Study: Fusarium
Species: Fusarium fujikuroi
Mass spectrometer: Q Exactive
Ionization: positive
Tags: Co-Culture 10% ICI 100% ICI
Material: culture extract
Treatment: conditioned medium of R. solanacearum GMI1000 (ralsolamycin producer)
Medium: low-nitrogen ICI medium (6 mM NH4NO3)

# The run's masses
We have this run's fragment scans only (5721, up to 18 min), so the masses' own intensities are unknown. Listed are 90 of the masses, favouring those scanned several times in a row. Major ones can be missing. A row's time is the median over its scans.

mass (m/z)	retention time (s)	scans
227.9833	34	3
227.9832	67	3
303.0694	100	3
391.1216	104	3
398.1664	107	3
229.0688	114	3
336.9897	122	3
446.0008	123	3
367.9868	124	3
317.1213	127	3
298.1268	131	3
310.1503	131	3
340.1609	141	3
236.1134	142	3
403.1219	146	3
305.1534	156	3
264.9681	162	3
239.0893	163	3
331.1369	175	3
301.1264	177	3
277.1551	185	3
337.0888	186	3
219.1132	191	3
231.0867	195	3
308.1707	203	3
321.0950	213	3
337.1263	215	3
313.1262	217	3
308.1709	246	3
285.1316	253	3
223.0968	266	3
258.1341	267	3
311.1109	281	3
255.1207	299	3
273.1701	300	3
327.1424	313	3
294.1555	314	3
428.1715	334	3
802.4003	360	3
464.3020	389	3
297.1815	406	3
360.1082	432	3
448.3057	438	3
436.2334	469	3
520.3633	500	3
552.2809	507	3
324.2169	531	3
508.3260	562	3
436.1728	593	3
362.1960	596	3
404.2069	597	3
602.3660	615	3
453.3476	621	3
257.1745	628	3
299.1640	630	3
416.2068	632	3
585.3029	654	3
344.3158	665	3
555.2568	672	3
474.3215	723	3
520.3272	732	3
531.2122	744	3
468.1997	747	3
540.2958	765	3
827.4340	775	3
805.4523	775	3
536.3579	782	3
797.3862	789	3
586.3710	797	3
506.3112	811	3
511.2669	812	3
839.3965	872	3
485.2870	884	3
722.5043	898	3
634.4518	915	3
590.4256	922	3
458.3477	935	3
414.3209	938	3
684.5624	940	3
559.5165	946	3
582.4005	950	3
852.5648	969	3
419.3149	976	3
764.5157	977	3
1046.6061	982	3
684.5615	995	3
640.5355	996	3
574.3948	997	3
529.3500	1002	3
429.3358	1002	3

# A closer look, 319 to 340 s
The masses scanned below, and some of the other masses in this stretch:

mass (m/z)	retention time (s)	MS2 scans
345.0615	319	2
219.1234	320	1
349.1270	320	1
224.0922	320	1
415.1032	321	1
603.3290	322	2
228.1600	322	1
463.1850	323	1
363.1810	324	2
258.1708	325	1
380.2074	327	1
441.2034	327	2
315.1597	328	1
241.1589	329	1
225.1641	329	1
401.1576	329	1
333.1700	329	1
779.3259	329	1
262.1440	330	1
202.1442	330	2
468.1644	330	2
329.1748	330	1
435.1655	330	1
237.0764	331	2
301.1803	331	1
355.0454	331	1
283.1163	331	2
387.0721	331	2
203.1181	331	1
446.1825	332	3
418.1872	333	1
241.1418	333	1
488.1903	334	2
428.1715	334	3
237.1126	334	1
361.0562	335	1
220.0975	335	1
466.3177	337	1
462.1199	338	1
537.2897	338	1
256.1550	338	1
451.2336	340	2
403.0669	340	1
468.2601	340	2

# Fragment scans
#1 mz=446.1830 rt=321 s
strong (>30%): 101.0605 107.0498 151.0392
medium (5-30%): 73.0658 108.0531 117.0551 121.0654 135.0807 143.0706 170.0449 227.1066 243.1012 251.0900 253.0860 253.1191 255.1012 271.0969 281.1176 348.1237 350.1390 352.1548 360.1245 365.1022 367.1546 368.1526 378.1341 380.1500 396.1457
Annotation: Small ions: 143.0706 C7H11O3+, 135.0807 C9H11O+, 121.0654 C8H9O+, 117.0551 C5H9O3+, 107.0498 C7H7O+, 101.0605 C5H9O2+.

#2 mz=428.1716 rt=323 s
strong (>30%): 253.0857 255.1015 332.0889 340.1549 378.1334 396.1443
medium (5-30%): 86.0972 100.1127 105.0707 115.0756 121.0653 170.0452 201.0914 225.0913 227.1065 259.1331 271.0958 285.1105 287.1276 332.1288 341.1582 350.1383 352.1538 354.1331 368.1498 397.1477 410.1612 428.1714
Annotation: Likely metal adduct ion. Confidence 0.61.

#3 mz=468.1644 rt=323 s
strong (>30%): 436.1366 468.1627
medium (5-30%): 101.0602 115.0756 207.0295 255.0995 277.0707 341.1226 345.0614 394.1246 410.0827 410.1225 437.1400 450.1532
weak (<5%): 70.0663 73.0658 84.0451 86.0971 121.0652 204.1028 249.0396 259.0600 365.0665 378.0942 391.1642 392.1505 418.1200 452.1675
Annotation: Small ions: 121.0652 C8H9O+, 115.0756 C6H11O2+, 101.0602 C5H9O2+, 86.0971 C5H12N+, 84.0451 C4H6NO+, 73.0658 C4H9O+. Ranked ion formulas (unconfirmed): C23H27NNaO8+ 0.22.

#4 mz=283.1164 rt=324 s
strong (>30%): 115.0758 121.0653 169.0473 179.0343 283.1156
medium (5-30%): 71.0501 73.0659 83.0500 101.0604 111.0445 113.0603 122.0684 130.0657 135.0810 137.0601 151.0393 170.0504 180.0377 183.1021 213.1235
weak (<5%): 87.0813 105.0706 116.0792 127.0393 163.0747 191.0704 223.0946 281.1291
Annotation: Ion formula probably C12H20NaO6+. A better scan would help confirm this. Confidence 0.69.
Peak assignments:
  71.0501 = C4H7O+
  73.0659 = C4H9O+
  83.0500 = C5H7O+
  101.0604 = C5H9O2+
  105.0706 = C8H9+
  111.0445 = C6H7O2+
  113.0603 = C6H9O2+
  115.0758 = C6H11O2+
  121.0653 = C8H9O+
  135.0810 = C9H11O+
  137.0601 = C8H9O2+
  151.0393 = C8H7O3+
  169.0473 = C6H10NaO4+
  183.1021 = C10H15O3+
  283.1156 = C12H20NaO6+ precursor

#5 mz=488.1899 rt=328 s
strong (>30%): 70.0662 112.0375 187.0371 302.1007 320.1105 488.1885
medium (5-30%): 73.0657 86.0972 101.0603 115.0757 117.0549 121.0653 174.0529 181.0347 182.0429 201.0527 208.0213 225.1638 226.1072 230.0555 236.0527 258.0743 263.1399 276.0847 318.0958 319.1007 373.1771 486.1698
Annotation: Ion formula probably C23H31NNaO9+. Confidence 0.54.
Peak assignments:
  70.0662 = C4H8N+
  73.0657 = C4H9O+
  86.0972 = C5H12N+
  101.0603 = C5H9O2+
  112.0375 = C3H7NNaO2+
  115.0757 = C6H11O2+
  117.0549 = C5H9O3+
  121.0653 = C8H9O+
  174.0529 = C8H9NNaO2+
  181.0347 = C5H9O7+
  182.0429 = C6H9NNaO4+
  187.0371 = C9H8NaO3+
  201.0527 = C10H10NaO3+
  208.0213 = C7H7NNaO5+
  225.1638 = C17H21+
  226.1072 = C11H16NO4+
  230.0555 = C11H11NaO4+•
  236.0527 = C9H11NNaO5+
  258.0743 = C12H13NNaO4+
  276.0847 = C12H15NNaO5+
  302.1007 = C14H17NNaO5+
  318.0958 = C14H17NNaO6+
  319.1007 = C11H20NaO9+
  320.1105 = C14H19NNaO6+
  488.1885 = C23H31NNaO9+ precursor

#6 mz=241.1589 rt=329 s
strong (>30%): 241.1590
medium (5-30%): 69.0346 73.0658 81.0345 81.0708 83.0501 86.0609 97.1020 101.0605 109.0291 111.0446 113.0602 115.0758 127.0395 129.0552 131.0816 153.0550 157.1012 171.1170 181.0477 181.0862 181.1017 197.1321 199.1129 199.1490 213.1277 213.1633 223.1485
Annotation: Ion formula probably C17H21O+. May be an in-source fragment. Confidence 0.53.
Peak assignments:
  69.0346 = C4H5O+
  73.0658 = C4H9O+
  81.0345 = C5H5O+
  81.0708 = C6H9+
  83.0501 = C5H7O+
  97.1020 = C7H13+
  157.1012 = C12H13+ (C5H8O lost)
  171.1170 = C13H15+ (C4H6O lost)
  181.1017 = C14H13+ (C3H8O lost)
  197.1321 = C15H17+ (C2H4O lost)
  199.1129 = C14H15O+ (C3H6 lost)
  199.1490 = C15H19+ (C2H2O lost)
  213.1277 = C15H17O+ (C2H4 lost)
  213.1633 = C16H21+ (CO lost)
  223.1485 = C17H19+ (H2O lost)
  241.1590 = C17H21O+ precursor

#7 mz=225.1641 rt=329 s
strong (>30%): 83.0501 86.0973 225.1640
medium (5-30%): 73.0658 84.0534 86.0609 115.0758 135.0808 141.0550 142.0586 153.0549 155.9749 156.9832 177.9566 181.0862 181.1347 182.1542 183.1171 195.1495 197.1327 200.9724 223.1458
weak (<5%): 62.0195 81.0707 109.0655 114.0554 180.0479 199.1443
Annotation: Mass differences fit C3H6 to 183.1171.

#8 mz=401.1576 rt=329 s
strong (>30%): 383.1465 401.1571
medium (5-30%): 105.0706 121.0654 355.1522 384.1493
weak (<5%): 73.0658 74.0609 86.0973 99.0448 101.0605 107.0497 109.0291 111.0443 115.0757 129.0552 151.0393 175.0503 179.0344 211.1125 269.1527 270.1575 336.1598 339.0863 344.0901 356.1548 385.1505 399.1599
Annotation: Mass differences fit CH2O2 to 355.1522. Small ions: 129.0552 C6H9O3+, 121.0654 C8H9O+, 115.0757 C6H11O2+, 111.0443 C6H7O2+, 107.0497 C7H7O+, 105.0706 C8H9+, 101.0605 C5H9O2+, 99.0448 C5H7O2+, 86.0973 C5H12N+, 74.0609 C3H8NO+.

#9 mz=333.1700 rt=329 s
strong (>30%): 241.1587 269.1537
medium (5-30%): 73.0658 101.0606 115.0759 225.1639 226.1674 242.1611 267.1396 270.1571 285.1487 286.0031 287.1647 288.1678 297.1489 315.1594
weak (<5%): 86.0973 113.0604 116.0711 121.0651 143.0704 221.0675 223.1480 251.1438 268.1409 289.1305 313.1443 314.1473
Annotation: Composition C19H25O5+; not identified further. Confidence 1.00. Class: Prenol lipids.
Peak assignments:
  73.0658 = C4H9O+
  101.0606 = C5H9O2+
  115.0759 = C6H11O2+
  143.0704 = C7H11O3+
  223.1480 = C17H19+
  225.1639 = C17H21+
  241.1587 = C17H21O+ (C2H4O4 lost)
  267.1396 = C18H19O2+
  269.1537 = C18H21O2+ (CH2O2 + H2O lost)
  285.1487 = C18H21O3+ (CH4O2 lost)
  287.1647 = C18H23O3+ (CH2O2 lost)
  297.1489 = C19H21O3+ (2 H2O lost)
  315.1594 = C19H23O4+ (H2O lost)

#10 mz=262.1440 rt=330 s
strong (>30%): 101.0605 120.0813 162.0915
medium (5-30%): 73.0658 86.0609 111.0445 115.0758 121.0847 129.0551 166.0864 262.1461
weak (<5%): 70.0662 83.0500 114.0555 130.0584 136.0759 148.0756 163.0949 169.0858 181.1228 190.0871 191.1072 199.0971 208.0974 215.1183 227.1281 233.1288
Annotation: C15H20NO3+; most likely C15H19NO3 as [M+H]+. No structure assigned. Confidence 0.85. Class: Carboxylic acids and derivatives.
Peak assignments:
  73.0658 = C4H9O+
  86.0609 = C4H8NO+
  101.0605 = C5H9O2+
  111.0445 = C6H7O2+
  114.0555 = C5H8NO2+
  115.0758 = C6H11O2+
  120.0813 = C8H10N+
  129.0551 = C6H9O3+
  162.0915 = C10H12NO+
  166.0864 = C9H12NO2+ (C6H8O lost)
  262.1461 = C15H20NO3+ precursor

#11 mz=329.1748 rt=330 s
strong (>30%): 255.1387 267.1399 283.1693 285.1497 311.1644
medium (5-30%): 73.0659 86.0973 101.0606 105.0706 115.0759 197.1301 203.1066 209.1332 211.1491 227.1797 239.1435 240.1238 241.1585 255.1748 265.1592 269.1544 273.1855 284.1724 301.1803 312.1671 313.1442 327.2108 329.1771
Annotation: Formula only (level 4): ion C20H25O4+; adduct uncertain.
Peak assignments:
  73.0659 = C4H9O+
  101.0606 = C5H9O2+
  105.0706 = C8H9+
  115.0759 = C6H11O2+
  203.1066 = C13H15O2+
  209.1332 = C16H17+
  211.1491 = C16H19+
  227.1797 = C17H23+
  239.1435 = C17H19O+ (C3H6O3 lost)
  241.1585 = C17H21O+ (C3H4O3 lost)
  255.1387 = C17H19O2+ (C3H6O2 lost)
  255.1748 = C18H23O+ (C2H2O3 lost)
  265.1592 = C19H21O+ (CH2O2 + H2O lost)
  267.1399 = C18H19O2+ (C2H6O2 lost)
  269.1544 = C18H21O2+ (C2H4O2 lost)
  273.1855 = C18H25O2+ (C2O2 lost)
  283.1693 = C19H23O2+ (CH2O2 lost)
  285.1497 = C18H21O3+ (C2H4O lost)
  301.1803 = C19H25O3+ (CO lost)
  311.1644 = C20H23O3+ (H2O lost)
  313.1442 = C19H21O4+ (CH4 lost)
  329.1771 = C20H25O4+ precursor

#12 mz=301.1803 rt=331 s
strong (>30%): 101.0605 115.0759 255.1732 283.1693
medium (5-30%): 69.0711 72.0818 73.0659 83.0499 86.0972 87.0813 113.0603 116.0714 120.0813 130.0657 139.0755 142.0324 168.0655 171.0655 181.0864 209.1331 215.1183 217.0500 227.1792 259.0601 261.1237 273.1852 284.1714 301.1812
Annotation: Small ions: 120.0813 C8H10N+, 115.0759 C6H11O2+, 113.0603 C6H9O2+, 101.0605 C5H9O2+, 87.0813 C5H11O+, 86.0972 C5H12N+, 83.0499 C5H7O+.

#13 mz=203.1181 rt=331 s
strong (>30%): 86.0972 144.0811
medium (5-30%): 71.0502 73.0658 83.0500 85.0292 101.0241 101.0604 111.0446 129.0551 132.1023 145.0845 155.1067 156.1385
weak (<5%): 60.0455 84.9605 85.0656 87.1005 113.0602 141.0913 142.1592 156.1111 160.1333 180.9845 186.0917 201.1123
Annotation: C12H15N2O+; most likely C12H14N2O as [M+H]+. No structure assigned. Confidence 0.79. Class: Indoles and derivatives.
Peak assignments:
  71.0502 = C4H7O+
  73.0658 = C4H9O+
  83.0500 = C5H7O+
  144.0811 = C10H10N+ (C2H5NO lost)
  186.0917 = C12H12NO+ (NH3 lost)
Candidates for C12H14N2O [M+H]+, with the chance of each:
  N-Acetyltryptamine, CC(=O)NCCc1c[nH]c2ccccc12 (0.23)
  not listed (0.77)

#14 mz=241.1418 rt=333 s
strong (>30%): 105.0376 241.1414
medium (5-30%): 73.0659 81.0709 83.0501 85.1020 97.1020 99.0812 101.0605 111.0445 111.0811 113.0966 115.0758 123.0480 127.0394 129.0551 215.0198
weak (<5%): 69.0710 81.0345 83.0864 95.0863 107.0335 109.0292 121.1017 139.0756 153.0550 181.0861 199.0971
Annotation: Small ions: 115.0758 C6H11O2+, 113.0966 C7H13O+, 101.0605 C5H9O2+, 99.0812 C6H11O+, 97.1020 C7H13+, 85.1020 C6H13+.

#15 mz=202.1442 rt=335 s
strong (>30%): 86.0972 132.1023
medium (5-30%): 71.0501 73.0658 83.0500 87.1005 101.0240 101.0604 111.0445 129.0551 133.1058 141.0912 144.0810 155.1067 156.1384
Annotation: C10H20NO3+; most likely C10H19NO3 as [M+H]+. No structure assigned. Confidence 0.95. Class: Carboxylic acids and derivatives.
Peak assignments:
  71.0501 = C4H7O+
  73.0658 = C4H9O+
  83.0500 = C5H7O+
  86.0972 = C5H12N+
  101.0240 = C4H5O3+
  101.0604 = C5H9O2+
  111.0445 = C6H7O2+
  129.0551 = C6H9O3+ (C4H11N lost)
  132.1023 = C6H14NO2+ (C4H6O lost)
  141.0912 = C8H13O2+ (C2H7NO lost)
  155.1067 = C9H15O2+ (CH5NO lost)
  156.1384 = C9H18NO+ (CH2O2 lost)

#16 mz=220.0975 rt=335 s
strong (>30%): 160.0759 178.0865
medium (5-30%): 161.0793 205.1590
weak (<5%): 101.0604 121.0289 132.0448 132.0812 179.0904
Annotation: Composition C12H14NO3+; not identified further. Confidence 1.00.
Peak assignments:
  132.0812 = C9H10N+ (C3H4O3 lost)
  160.0759 = C10H10NO+ (C2H4O2 lost)
  178.0865 = C10H12NO2+ (C2H2O lost)

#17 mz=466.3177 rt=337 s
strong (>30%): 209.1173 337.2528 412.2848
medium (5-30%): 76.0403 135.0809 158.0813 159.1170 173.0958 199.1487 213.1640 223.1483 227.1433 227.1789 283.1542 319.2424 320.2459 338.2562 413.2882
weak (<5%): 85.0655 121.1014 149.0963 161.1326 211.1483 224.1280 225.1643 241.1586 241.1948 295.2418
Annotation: Formula C26H43NO6 ([M+H]+), rings plus double bonds: 6. No structure assigned.
Peak assignments:
  76.0403 = C2H6NO2+
  135.0809 = C9H11O+
  158.0813 = C7H12NO3+
  159.1170 = C12H15+
  173.0958 = C12H13O+
  199.1487 = C15H19+
  209.1173 = C12H17O3+
  211.1483 = C16H19+
  213.1640 = C16H21+
  223.1483 = C17H19+
  227.1433 = C16H19O+
  241.1948 = C18H25+
  283.1542 = C15H23O5+
  319.2424 = C24H31+
  337.2528 = C24H33O+
  412.2848 = C26H38NO3+ (3 H2O lost)

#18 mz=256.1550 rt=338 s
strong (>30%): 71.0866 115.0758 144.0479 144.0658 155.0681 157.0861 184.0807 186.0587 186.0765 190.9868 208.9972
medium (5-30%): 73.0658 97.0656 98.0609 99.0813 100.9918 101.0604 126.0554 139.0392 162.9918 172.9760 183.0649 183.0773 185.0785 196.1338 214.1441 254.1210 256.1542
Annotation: Mass differences fit C2H2O to 214.1441, C2H4O2 to 196.1338. Small ions: 144.0658 C6H10NO3+, 126.0554 C6H8NO2+, 115.0758 C6H11O2+, 101.0604 C5H9O2+, 99.0813 C6H11O+, 98.0609 C5H8NO+, 97.0656 C6H9O+, 73.0658 C4H9O+.

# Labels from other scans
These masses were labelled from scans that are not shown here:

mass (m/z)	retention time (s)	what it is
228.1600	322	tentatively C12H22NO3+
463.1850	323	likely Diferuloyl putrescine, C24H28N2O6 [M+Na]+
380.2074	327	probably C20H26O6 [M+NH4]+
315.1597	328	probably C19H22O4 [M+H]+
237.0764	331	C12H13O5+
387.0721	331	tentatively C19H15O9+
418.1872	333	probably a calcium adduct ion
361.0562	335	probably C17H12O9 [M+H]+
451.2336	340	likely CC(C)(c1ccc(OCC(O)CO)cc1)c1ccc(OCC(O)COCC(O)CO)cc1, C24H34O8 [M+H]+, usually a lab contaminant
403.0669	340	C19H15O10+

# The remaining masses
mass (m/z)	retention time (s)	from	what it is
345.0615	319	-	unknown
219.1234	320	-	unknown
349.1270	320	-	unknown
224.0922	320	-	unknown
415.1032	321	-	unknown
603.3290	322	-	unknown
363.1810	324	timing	probably [M+H]+ of the molecule that gives 380.2074 (C20H26O6)
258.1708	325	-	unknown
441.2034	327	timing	probably [M+H]+ of the molecule that gives 463.1850 (likely Diferuloyl putrescine)
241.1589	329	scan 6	tentatively C17H21O+
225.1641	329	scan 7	unknown
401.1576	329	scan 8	unknown
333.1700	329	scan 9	C19H25O5+
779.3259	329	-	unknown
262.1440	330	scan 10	probably C15H19NO3 [M+H]+
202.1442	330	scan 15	probably C10H19NO3 [M+H]+
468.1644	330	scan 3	unknown
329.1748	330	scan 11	C20H25O4+
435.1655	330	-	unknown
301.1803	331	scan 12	unknown
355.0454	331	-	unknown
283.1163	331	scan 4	tentatively C12H20NaO6+
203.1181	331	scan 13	probably C12H14N2O [M+H]+
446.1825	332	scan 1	unknown
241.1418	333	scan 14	unknown
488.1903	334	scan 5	tentatively C23H31NNaO9+
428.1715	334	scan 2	probably a metal adduct ion
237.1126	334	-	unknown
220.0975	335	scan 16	C12H14NO3+
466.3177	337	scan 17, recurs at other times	probably C26H43NO6 [M+H]+ (perhaps background, or a peak's tail)
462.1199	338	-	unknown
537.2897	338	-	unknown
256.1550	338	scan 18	unknown
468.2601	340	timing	probably [M+NH4]+ of the molecule that gives 451.2336 (C24H34O8), usually a lab contaminant

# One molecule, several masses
- At 323 s, 2 masses probably come from one molecule, likely Diferuloyl putrescine (C24H28N2O6): 463.1850 [M+Na]+ and 441.2034 [M+H]+.
- At 327 s, 2 masses probably come from one molecule, C20H26O6: 380.2074 [M+NH4]+ and 363.1810 [M+H]+.
- At 340 s, 2 masses probably come from one molecule, likely CC(C)(c1ccc(OCC(O)CO)cc1)c1ccc(OCC(O)COCC(O)CO)cc1 (C24H34O8), usually a lab contaminant: 451.2336 [M+H]+ and 468.2601 [M+NH4]+.